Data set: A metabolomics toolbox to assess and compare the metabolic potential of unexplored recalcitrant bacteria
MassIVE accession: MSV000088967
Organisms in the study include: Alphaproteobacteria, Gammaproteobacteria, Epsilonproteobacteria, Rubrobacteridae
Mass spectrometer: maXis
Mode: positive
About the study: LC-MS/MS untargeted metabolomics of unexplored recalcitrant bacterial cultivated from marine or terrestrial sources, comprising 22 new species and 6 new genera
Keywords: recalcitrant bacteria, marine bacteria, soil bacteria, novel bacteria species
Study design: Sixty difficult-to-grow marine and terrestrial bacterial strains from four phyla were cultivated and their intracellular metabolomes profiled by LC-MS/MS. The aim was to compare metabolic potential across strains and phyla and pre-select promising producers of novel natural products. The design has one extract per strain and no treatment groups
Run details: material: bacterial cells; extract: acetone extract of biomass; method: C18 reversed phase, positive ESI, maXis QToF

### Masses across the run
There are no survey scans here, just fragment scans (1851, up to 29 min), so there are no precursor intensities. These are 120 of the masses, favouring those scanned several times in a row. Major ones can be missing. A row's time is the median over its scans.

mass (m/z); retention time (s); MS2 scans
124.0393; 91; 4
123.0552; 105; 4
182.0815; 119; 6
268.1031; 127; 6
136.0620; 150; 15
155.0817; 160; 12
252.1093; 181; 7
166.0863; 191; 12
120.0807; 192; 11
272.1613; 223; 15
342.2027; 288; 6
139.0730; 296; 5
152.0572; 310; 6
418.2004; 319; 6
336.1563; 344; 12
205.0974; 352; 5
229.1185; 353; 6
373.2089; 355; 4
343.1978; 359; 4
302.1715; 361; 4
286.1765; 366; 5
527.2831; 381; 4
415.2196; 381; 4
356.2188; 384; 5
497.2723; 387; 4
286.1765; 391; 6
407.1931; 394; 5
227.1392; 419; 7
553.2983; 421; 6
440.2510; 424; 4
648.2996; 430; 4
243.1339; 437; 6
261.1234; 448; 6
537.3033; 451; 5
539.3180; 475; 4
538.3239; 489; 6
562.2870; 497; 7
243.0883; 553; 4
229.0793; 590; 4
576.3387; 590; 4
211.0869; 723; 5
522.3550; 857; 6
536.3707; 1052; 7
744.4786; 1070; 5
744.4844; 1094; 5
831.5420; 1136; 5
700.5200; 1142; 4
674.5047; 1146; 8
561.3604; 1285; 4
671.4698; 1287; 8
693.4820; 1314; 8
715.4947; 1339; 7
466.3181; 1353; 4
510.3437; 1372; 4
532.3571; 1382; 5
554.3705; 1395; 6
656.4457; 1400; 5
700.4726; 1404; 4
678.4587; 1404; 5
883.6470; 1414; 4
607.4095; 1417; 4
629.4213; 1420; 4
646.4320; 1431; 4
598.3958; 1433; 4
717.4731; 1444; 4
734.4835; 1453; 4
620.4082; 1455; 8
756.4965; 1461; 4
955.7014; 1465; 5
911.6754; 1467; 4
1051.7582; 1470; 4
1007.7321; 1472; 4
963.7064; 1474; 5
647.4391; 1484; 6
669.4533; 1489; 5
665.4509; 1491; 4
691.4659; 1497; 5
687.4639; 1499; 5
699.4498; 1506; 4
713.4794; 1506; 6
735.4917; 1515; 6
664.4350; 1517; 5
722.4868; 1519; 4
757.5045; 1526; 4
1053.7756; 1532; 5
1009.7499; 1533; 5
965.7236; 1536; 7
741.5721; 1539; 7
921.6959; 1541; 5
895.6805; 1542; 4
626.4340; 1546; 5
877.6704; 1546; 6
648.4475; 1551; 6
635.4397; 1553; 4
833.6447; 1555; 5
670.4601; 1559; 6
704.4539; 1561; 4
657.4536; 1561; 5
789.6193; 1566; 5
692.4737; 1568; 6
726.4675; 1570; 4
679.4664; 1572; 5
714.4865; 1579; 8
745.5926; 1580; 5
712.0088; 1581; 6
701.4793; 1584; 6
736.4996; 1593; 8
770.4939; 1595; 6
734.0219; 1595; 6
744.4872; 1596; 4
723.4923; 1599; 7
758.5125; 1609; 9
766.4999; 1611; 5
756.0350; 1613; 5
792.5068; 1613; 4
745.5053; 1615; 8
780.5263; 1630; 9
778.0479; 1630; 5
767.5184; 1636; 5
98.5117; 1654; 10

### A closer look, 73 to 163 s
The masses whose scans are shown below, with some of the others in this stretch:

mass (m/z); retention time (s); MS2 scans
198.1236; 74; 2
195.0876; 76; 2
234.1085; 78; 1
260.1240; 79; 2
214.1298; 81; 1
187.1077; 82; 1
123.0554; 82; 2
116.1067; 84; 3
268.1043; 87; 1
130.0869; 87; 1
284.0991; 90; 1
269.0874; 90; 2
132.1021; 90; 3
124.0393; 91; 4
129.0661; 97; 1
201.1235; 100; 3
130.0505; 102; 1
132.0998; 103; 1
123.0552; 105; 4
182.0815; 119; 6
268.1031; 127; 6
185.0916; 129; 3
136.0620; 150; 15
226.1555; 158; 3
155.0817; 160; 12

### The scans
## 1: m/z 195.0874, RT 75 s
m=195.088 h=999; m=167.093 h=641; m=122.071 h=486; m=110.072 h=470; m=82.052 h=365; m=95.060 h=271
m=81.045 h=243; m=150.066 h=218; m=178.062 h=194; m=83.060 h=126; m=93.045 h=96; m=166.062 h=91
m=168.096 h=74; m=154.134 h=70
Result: Composition C8H11N4O2+; not identified further. (p = 1.00).
Annotated peaks: 195.088 C8H11N4O2+ precursor; 178.062 C8H8N3O2+; 167.093 C7H11N4O+; 166.062 C7H8N3O2+; 150.066 C7H8N3O+; 122.071 C6H8N3+; 110.072 C5H8N3+; 95.060 C5H7N2+; 93.045 C5H5N2+; 83.060 C4H7N2+; 81.045 C4H5N2+

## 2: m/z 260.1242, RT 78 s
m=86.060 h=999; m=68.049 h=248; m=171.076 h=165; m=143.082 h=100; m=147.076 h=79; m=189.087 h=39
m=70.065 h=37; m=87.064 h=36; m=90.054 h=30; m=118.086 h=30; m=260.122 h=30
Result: Ion C10H18N3O5+, likely [M+H]+ of C10H17N3O5; structure open. (p = 1.00).
Structure candidates for C10H17N3O5 [M+H]+, most likely first: CC(NC(=O)CNC(=O)C1CC(O)CN1)C(=O)O (in silico) (0.22); something else (0.78)
Annotated peaks: 260.122 C10H18N3O5+ precursor; 171.076 C7H11N2O3+; 147.076 C5H11N2O3+; 143.082 C6H11N2O2+; 86.060 C4H8NO+; 68.049 C4H6N+

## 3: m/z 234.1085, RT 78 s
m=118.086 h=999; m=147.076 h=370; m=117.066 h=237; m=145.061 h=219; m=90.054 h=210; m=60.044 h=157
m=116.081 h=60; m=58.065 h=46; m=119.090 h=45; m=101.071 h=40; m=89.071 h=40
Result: Ion C8H16N3O5+, likely [M+H]+ of C8H15N3O5; structure open. (p = 0.99). Class: Carboxylic acids and derivatives.
Structure candidates for C8H15N3O5 [M+H]+, most likely first: Ser-Gly-Ala, CC(NC(=O)CNC(=O)C(N)CO)C(=O)O (0.43); Gly-Ser-Ala, CC(NC(=O)C(CO)NC(=O)CN)C(=O)O (0.04); something else (0.53)
Annotated peaks: 147.076 C5H11N2O3+; 145.061 C5H9N2O3+; 118.086 C5H12NO2+; 117.066 C4H9N2O2+; 116.081 C4H10N3O+; 101.071 C4H9N2O+; 90.054 C3H8NO2+; 89.071 C3H9N2O+; 60.044 C2H6NO+; 58.065 C3H8N+

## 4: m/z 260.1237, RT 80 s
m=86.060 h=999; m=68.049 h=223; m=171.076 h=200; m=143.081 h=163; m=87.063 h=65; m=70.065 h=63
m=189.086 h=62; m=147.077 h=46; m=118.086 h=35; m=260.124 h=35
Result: Ion C10H18N3O5+, likely [M+H]+ of C10H17N3O5; structure open. (p = 0.99). Class: Carboxylic acids and derivatives.
Structure candidates for C10H17N3O5 [M+H]+, most likely first: CC(NC(=O)CNC(=O)C1CC(O)CN1)C(=O)O (in silico) (0.22); something else (0.78)
Annotated peaks: 260.124 C10H18N3O5+ precursor; 171.076 C7H11N2O3+; 147.077 C5H11N2O3+; 143.081 C6H11N2O2+; 86.060 C4H8NO+; 70.065 C4H8N+; 68.049 C4H6N+

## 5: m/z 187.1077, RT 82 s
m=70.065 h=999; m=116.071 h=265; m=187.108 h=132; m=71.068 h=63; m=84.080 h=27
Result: Likely Alanyl-proline, CC(N)C(=O)N1CCCC1C(=O)O or a close isomer (C8H14N2O3, [M+H]+). (p = 0.77).
Annotated peaks: 187.108 C8H15N2O3+ precursor; 116.071 C5H10NO2+; 70.065 C4H8N+

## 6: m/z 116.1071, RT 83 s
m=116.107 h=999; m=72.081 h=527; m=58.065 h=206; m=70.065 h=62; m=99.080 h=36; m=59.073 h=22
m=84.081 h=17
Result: Composition C6H14NO+; not identified further. (p = 0.99).
Annotated peaks: 116.107 C6H14NO+ precursor; 99.080 C6H11O+; 72.081 C4H10N+; 70.065 C4H8N+; 58.065 C3H8N+

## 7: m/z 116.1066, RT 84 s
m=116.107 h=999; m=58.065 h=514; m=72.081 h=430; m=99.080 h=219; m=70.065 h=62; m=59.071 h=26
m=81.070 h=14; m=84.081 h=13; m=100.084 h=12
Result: Composition C6H14NO+; not identified further. (p = 1.00).
Annotated peaks: 116.107 C6H14NO+ precursor; 99.080 C6H11O+; 72.081 C4H10N+; 70.065 C4H8N+; 58.065 C3H8N+

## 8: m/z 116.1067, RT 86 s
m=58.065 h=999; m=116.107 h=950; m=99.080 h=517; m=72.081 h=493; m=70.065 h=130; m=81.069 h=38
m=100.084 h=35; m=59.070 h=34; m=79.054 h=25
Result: Composition C6H14NO+; not identified further. (p = 0.99).
Annotated peaks: 116.107 C6H14NO+ precursor; 99.080 C6H11O+; 72.081 C4H10N+; 70.065 C4H8N+; 58.065 C3H8N+

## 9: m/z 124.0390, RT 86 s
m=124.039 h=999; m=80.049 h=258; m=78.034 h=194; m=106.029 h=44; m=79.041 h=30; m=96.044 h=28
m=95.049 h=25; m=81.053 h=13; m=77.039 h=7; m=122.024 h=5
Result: Putatively nicotinic acid (C6H5NO2, [M+H]+): O=C(O)c1cccnc1 Ambiguous: Isonicotinic acid (O=C(O)c1ccncc1) fits too.
Annotated peaks: 124.039 C6H6NO2+ precursor; 106.029 C6H4NO+; 80.049 C5H6N+; 79.041 C5H5N+•; 78.034 C5H4N+

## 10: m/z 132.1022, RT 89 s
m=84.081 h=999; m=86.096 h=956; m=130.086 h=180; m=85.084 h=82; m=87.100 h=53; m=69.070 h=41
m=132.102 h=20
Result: Ion C6H14NO2+, likely [M+H]+ of C6H13NO2; structure open. (p = 1.00). Class: Carboxylic acids and derivatives.
Structure candidates for C6H13NO2 [M+H]+, most likely first: Leucine, CC(C)CC(N)C(=O)O (0.12); Norleucine, CCCCC(N)C(=O)O (0.04); Isoleucine, CCC(C)C(N)C(=O)O (0.04); something else (0.80)
Annotated peaks: 132.102 C6H14NO2+ precursor; 86.096 C5H12N+; 84.081 C5H10N+; 69.070 C5H9+

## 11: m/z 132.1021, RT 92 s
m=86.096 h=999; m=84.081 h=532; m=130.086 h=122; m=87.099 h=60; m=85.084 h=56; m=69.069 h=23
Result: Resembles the [M+H]+ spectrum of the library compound (CC(O)CNC(C)C(=O)O, m/z 148.0968); the precursor differs by -O. So [M+H]+ of C6H13NO2. The formula is firmer than the structure.
Annotated peaks: 86.096 C5H12N+; 84.081 C5H10N+

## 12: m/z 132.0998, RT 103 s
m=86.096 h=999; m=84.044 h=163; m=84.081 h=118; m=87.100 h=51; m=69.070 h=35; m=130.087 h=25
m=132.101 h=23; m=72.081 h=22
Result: Ion C6H14NO2+, likely [M+H]+ of C6H13NO2; structure open. (p = 0.74). Class: Carboxylic acids and derivatives.
Structure candidates for C6H13NO2 [M+H]+, most likely first: Isoleucine, CCC(C)C(N)C(=O)O (0.18); Leucine, CC(C)CC(N)C(=O)O (0.08); Norleucine, CCCCC(N)C(=O)O (0.05); something else (0.69)
Annotated peaks: 132.101 C6H14NO2+ precursor; 86.096 C5H12N+; 84.081 C5H10N+; 84.044 C4H6NO+

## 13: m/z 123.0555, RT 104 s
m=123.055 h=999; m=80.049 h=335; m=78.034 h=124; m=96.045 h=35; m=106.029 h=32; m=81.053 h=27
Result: Nicotinamide, NC(=O)c1cccnc1; C6H6N2O, [M+H]+. No standard was run. (p = 0.90). Class: Pyridines and derivatives.
Structure candidates for C6H6N2O [M+H]+, most likely first: Nicotinamide, NC(=O)c1cccnc1 (0.90); something else (0.10)
Annotated peaks: 123.055 C6H7N2O+ precursor; 106.029 C6H4NO+; 96.045 C5H6NO+; 80.049 C5H6N+; 78.034 C5H4N+

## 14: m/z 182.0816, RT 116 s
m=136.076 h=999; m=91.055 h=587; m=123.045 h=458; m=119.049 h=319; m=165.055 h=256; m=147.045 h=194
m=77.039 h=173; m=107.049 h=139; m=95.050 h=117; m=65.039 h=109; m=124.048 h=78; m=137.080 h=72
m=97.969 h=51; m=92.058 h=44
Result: Neutral formula C9H11NO3 ([M+H]+); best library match Tyrosine, SMILES NC(Cc1ccc(O)cc1)C(=O)O.
Annotated peaks: 165.055 C9H9O3+; 147.045 C9H7O2+; 136.076 C8H10NO+; 123.045 C7H7O2+; 119.049 C8H7O+; 107.049 C7H7O+; 95.050 C6H7O+; 91.055 C7H7+; 77.039 C6H5+; 65.039 C5H5+

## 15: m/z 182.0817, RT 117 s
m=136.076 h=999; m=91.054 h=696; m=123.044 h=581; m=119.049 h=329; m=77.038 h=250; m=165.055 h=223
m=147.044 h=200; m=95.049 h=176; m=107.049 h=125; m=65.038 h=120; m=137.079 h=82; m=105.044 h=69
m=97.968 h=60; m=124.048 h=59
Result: Putatively Tyrosine (C9H11NO3, [M+H]+): NC(Cc1ccc(O)cc1)C(=O)O.
Annotated peaks: 165.055 C9H9O3+; 147.044 C9H7O2+; 136.076 C8H10NO+ tyrosine immonium; 123.044 C7H7O2+; 119.049 C8H7O+; 107.049 C7H7O+ hydroxybenzyl; 95.049 C6H7O+ (piece *c1ccc(O)cc1); 91.054 C7H7+ benzyl/tropylium; 77.038 C6H5+ phenyl; 65.038 C5H5+

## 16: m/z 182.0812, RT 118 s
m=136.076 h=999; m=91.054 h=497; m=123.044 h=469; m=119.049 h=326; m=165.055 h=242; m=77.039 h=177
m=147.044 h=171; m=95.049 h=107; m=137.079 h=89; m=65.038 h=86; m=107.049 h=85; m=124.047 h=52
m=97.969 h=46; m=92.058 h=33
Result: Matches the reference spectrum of Tyrosine. Formula C9H11NO3, ion [M+H]+, structure NC(Cc1ccc(O)cc1)C(=O)O. Compound class: Carboxylic acids and derivatives.
Annotated peaks: 165.055 C9H9O3+; 147.044 C9H7O2+; 136.076 C8H10NO+; 123.044 C7H7O2+; 119.049 C8H7O+; 107.049 C7H7O+; 95.049 C6H7O+; 91.054 C7H7+; 77.039 C6H5+; 65.038 C5H5+

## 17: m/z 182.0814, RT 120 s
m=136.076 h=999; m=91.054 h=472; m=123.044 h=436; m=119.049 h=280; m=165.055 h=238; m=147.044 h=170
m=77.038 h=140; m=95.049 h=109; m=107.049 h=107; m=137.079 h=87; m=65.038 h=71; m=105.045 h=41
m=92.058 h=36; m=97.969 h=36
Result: C9H11NO3, seen as [M+H]+. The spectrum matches Tyrosine, NC(Cc1ccc(O)cc1)C(=O)O (MSI level 2).
Annotated peaks: 165.055 C9H9O3+; 147.044 C9H7O2+; 136.076 C8H10NO+; 123.044 C7H7O2+; 119.049 C8H7O+; 107.049 C7H7O+; 95.049 C6H7O+; 91.054 C7H7+; 77.038 C6H5+; 65.038 C5H5+

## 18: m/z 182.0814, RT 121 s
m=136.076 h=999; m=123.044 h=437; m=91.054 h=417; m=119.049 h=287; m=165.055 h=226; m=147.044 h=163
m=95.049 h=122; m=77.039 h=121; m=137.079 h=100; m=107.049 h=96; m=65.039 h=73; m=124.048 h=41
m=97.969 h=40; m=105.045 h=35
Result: Level 2: Tyrosine | C9H11NO3 | [M+H]+ | Oc1ccc(CC(N)C(=O)O)cc1.
Annotated peaks: 165.055 C9H9O3+; 147.044 C9H7O2+; 136.076 C8H10NO+; 123.044 C7H7O2+; 119.049 C8H7O+; 107.049 C7H7O+; 95.049 C6H7O+; 91.054 C7H7+; 77.039 C6H5+; 65.039 C5H5+

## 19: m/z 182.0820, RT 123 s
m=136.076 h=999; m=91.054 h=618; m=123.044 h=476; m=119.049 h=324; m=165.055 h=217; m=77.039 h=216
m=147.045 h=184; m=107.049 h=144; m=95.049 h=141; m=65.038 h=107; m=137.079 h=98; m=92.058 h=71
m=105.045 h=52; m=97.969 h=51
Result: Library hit: Tyrosine; C9H11NO3; [M+H]+; NC(Cc1ccc(O)cc1)C(=O)O.
Annotated peaks: 165.055 C9H9O3+; 147.045 C9H7O2+; 136.076 C8H10NO+ tyrosine immonium; 123.044 C7H7O2+; 119.049 C8H7O+; 107.049 C7H7O+ hydroxybenzyl; 95.049 C6H7O+ (piece *c1ccc(O)cc1); 91.054 C7H7+ benzyl/tropylium; 77.039 C6H5+ phenyl; 65.038 C5H5+

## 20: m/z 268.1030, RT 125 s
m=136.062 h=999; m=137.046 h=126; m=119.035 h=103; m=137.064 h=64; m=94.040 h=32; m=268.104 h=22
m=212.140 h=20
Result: [M+H]+ of C10H13N5O4; best candidate, uncertain: Adenosine, Nc1ncnc2c1ncn2C1OC(CO)C(O)C1O. (p = 0.70). Class: Purine nucleosides.
Structure candidates for C10H13N5O4 [M+H]+, most likely first: Adenosine, Nc1ncnc2c1ncn2C1OC(CO)C(O)C1O (0.70); something else (0.30)
Annotated peaks: 268.104 C10H14N5O4+ precursor; 137.046 C5H5N4O+; 136.062 C5H6N5+; 119.035 C5H3N4+

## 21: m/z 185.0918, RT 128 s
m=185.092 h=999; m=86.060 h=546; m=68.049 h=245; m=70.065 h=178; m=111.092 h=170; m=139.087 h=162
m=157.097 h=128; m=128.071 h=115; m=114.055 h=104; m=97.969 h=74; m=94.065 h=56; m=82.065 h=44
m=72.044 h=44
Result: Ion C8H13N2O3+, likely [M+H]+ of C8H12N2O3; structure open. (p = 0.87). Class: Carboxylic acids and derivatives.
Structure candidates for C8H12N2O3 [M+H]+, most likely first: S,R,R-cyclo(Ala, OHPro), CC1N=C(O)C2CC(O)CN2C1=O (0.47); CN1CC(=O)N2CC(O)CC2C1=O (0.08); CC1NC(=O)C2C(O)CCN2C1=O (in silico) (0.03); something else (0.42)
Annotated peaks: 185.092 C8H13N2O3+ precursor; 157.097 C7H13N2O2+; 139.087 C7H11N2O+; 128.071 C6H10NO2+; 114.055 C5H8NO2+; 111.092 C6H11N2+; 94.065 C6H8N+; 86.060 C4H8NO+; 82.065 C5H8N+; 72.044 C3H6NO+; 70.065 C4H8N+; 68.049 C4H6N+

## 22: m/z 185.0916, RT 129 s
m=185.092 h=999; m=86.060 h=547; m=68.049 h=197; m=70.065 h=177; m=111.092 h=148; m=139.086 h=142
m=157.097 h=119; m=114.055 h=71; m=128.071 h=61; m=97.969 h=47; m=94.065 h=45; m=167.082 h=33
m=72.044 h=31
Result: Ion C8H13N2O3+, likely [M+H]+ of C8H12N2O3; structure open. (p = 0.87).
Structure candidates for C8H12N2O3 [M+H]+, most likely first: S,R,R-cyclo(Ala, OHPro), CC1N=C(O)C2CC(O)CN2C1=O (0.47); CN1CC(=O)N2CC(O)CC2C1=O (0.08); CC1NC(=O)C2C(O)CCN2C1=O (in silico) (0.03); something else (0.42)
Annotated peaks: 185.092 C8H13N2O3+ precursor; 167.082 C8H11N2O2+; 157.097 C7H13N2O2+; 139.086 C7H11N2O+; 128.071 C6H10NO2+; 114.055 C5H8NO2+; 111.092 C6H11N2+; 94.065 C6H8N+; 86.060 C4H8NO+; 72.044 C3H6NO+; 70.065 C4H8N+; 68.049 C4H6N+

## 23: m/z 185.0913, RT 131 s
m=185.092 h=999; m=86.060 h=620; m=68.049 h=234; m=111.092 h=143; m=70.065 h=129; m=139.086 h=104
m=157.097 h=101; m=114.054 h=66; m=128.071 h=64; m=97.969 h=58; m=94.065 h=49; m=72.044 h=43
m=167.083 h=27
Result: Ion C8H13N2O3+, likely [M+H]+ of C8H12N2O3; structure open. (p = 0.87). Class: Carboxylic acids and derivatives.
Structure candidates for C8H12N2O3 [M+H]+, most likely first: S,R,R-cyclo(Ala, OHPro), CC1N=C(O)C2CC(O)CN2C1=O (0.47); CN1CC(=O)N2CC(O)CC2C1=O (0.08); CC1NC(=O)C2C(O)CCN2C1=O (in silico) (0.03); something else (0.42)
Annotated peaks: 185.092 C8H13N2O3+ precursor; 157.097 C7H13N2O2+; 139.086 C7H11N2O+; 128.071 C6H10NO2+; 114.054 C5H8NO2+; 111.092 C6H11N2+; 94.065 C6H8N+; 86.060 C4H8NO+; 72.044 C3H6NO+; 70.065 C4H8N+; 68.049 C4H6N+

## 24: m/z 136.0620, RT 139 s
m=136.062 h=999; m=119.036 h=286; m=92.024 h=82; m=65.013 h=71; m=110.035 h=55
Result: Composition C5H6N5+; not identified further. (p = 1.00).
Annotated peaks: 136.062 C5H6N5+ precursor; 119.036 C5H3N4+; 92.024 C4H2N3+; 65.013 C3HN2+

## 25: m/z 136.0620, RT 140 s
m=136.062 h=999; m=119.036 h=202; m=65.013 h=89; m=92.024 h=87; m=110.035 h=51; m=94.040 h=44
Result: Composition C5H6N5+; not identified further. (p = 1.00). Class: Imidazopyrimidines.
Annotated peaks: 136.062 C5H6N5+ precursor; 119.036 C5H3N4+; 94.040 C4H4N3+; 92.024 C4H2N3+; 65.013 C3HN2+

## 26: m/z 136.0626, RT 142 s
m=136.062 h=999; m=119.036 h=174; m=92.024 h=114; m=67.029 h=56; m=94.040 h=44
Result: Composition C5H6N5+; not identified further. (p = 1.00). Class: Imidazopyrimidines.
Annotated peaks: 136.062 C5H6N5+ precursor; 119.036 C5H3N4+; 94.040 C4H4N3+; 92.024 C4H2N3+; 67.029 C3H3N2+

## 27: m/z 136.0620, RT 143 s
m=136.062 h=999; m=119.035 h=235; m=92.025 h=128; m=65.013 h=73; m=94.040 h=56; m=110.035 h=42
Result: Composition C5H6N5+; not identified further. (p = 1.00). Class: Imidazopyrimidines.
Annotated peaks: 136.062 C5H6N5+ precursor; 119.035 C5H3N4+; 94.040 C4H4N3+; 92.025 C4H2N3+; 65.013 C3HN2+

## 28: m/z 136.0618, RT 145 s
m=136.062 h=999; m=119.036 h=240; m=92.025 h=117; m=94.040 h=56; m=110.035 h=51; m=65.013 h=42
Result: Composition C5H6N5+; not identified further. (p = 1.00). Class: Imidazopyrimidines.
Annotated peaks: 136.062 C5H6N5+ precursor; 119.036 C5H3N4+; 94.040 C4H4N3+; 92.025 C4H2N3+; 65.013 C3HN2+

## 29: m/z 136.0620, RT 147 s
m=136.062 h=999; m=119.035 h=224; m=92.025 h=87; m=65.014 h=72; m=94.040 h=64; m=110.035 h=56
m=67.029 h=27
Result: [M+H]+, C5H5N5, n1cnc2[nH]cnc(N)c1-2, Adenine [level 2].
Annotated peaks: 136.062 C5H6N5+ precursor; 119.035 C5H3N4+; 94.040 C4H4N3+; 92.025 C4H2N3+; 67.029 C3H3N2+; 65.014 C3HN2+

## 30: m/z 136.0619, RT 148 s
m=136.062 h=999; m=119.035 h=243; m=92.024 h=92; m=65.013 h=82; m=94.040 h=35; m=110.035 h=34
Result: Composition C5H6N5+; not identified further. (p = 1.00).
Annotated peaks: 136.062 C5H6N5+ precursor; 119.035 C5H3N4+; 94.040 C4H4N3+; 92.024 C4H2N3+; 65.013 C3HN2+

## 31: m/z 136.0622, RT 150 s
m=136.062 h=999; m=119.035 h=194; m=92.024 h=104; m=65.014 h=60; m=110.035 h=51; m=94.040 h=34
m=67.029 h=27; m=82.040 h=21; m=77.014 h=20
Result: Composition C5H6N5+; not identified further. (p = 1.00). Class: Imidazopyrimidines.
Annotated peaks: 136.062 C5H6N5+ precursor; 119.035 C5H3N4+; 94.040 C4H4N3+; 92.024 C4H2N3+; 82.040 C3H4N3+; 77.014 C4HN2+; 67.029 C3H3N2+; 65.014 C3HN2+

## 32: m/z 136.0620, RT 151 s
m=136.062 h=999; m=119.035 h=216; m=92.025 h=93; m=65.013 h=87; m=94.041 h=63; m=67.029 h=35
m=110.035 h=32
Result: [M+H]+, C5H5N5, Nc1nc[nH]c2ncnc1-2, Adenine [level 2].
Annotated peaks: 136.062 C5H6N5+ precursor; 119.035 C5H3N4+; 94.041 C4H4N3+; 92.025 C4H2N3+; 67.029 C3H3N2+; 65.013 C3HN2+

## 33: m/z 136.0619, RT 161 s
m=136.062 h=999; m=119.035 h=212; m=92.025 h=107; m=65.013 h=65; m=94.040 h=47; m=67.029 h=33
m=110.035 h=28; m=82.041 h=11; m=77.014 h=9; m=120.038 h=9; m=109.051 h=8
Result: Adenine, C5H5N5, [M+H]+, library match (level 2). SMILES Nc1nc[nH]c2ncnc1-2.
Annotated peaks: 136.062 C5H6N5+ precursor; 119.035 C5H3N4+; 109.051 C4H5N4+; 94.040 C4H4N3+; 92.025 C4H2N3+; 82.041 C3H4N3+; 77.014 C4HN2+; 67.029 C3H3N2+; 65.013 C3HN2+

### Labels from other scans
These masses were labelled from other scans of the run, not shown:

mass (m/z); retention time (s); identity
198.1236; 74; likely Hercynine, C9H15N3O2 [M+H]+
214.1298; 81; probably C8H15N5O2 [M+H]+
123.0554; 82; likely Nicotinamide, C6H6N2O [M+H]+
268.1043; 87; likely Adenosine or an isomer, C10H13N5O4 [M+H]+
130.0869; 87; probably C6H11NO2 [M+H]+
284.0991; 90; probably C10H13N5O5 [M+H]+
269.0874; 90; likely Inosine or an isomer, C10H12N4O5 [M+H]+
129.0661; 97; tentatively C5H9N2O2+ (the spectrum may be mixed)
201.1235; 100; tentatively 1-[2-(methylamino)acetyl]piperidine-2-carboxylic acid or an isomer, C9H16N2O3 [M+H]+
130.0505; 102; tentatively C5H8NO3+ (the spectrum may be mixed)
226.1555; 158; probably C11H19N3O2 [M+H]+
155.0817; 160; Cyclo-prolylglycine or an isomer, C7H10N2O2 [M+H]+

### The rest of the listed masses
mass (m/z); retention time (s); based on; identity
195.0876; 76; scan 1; C8H11N4O2+
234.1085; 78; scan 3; probably C8H15N3O5 [M+H]+
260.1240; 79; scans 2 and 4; probably C10H17N3O5 [M+H]+
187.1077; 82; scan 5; likely Alanyl-proline or an isomer, C8H14N2O3 [M+H]+
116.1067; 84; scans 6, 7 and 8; C6H14NO+
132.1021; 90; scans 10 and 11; probably C6H13NO2 [M+H]+
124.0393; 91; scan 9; putatively nicotinic acid or an isomer, C6H5NO2 [M+H]+
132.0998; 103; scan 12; probably C6H13NO2 [M+H]+
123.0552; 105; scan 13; Nicotinamide, C6H6N2O [M+H]+
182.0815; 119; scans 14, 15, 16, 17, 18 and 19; putatively Tyrosine, C9H11NO3 [M+H]+
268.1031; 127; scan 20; tentatively Adenosine, C10H13N5O4 [M+H]+
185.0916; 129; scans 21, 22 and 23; probably C8H12N2O3 [M+H]+
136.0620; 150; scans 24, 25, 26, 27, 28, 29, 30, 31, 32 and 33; putatively Adenine, C5H5N5 [M+H]+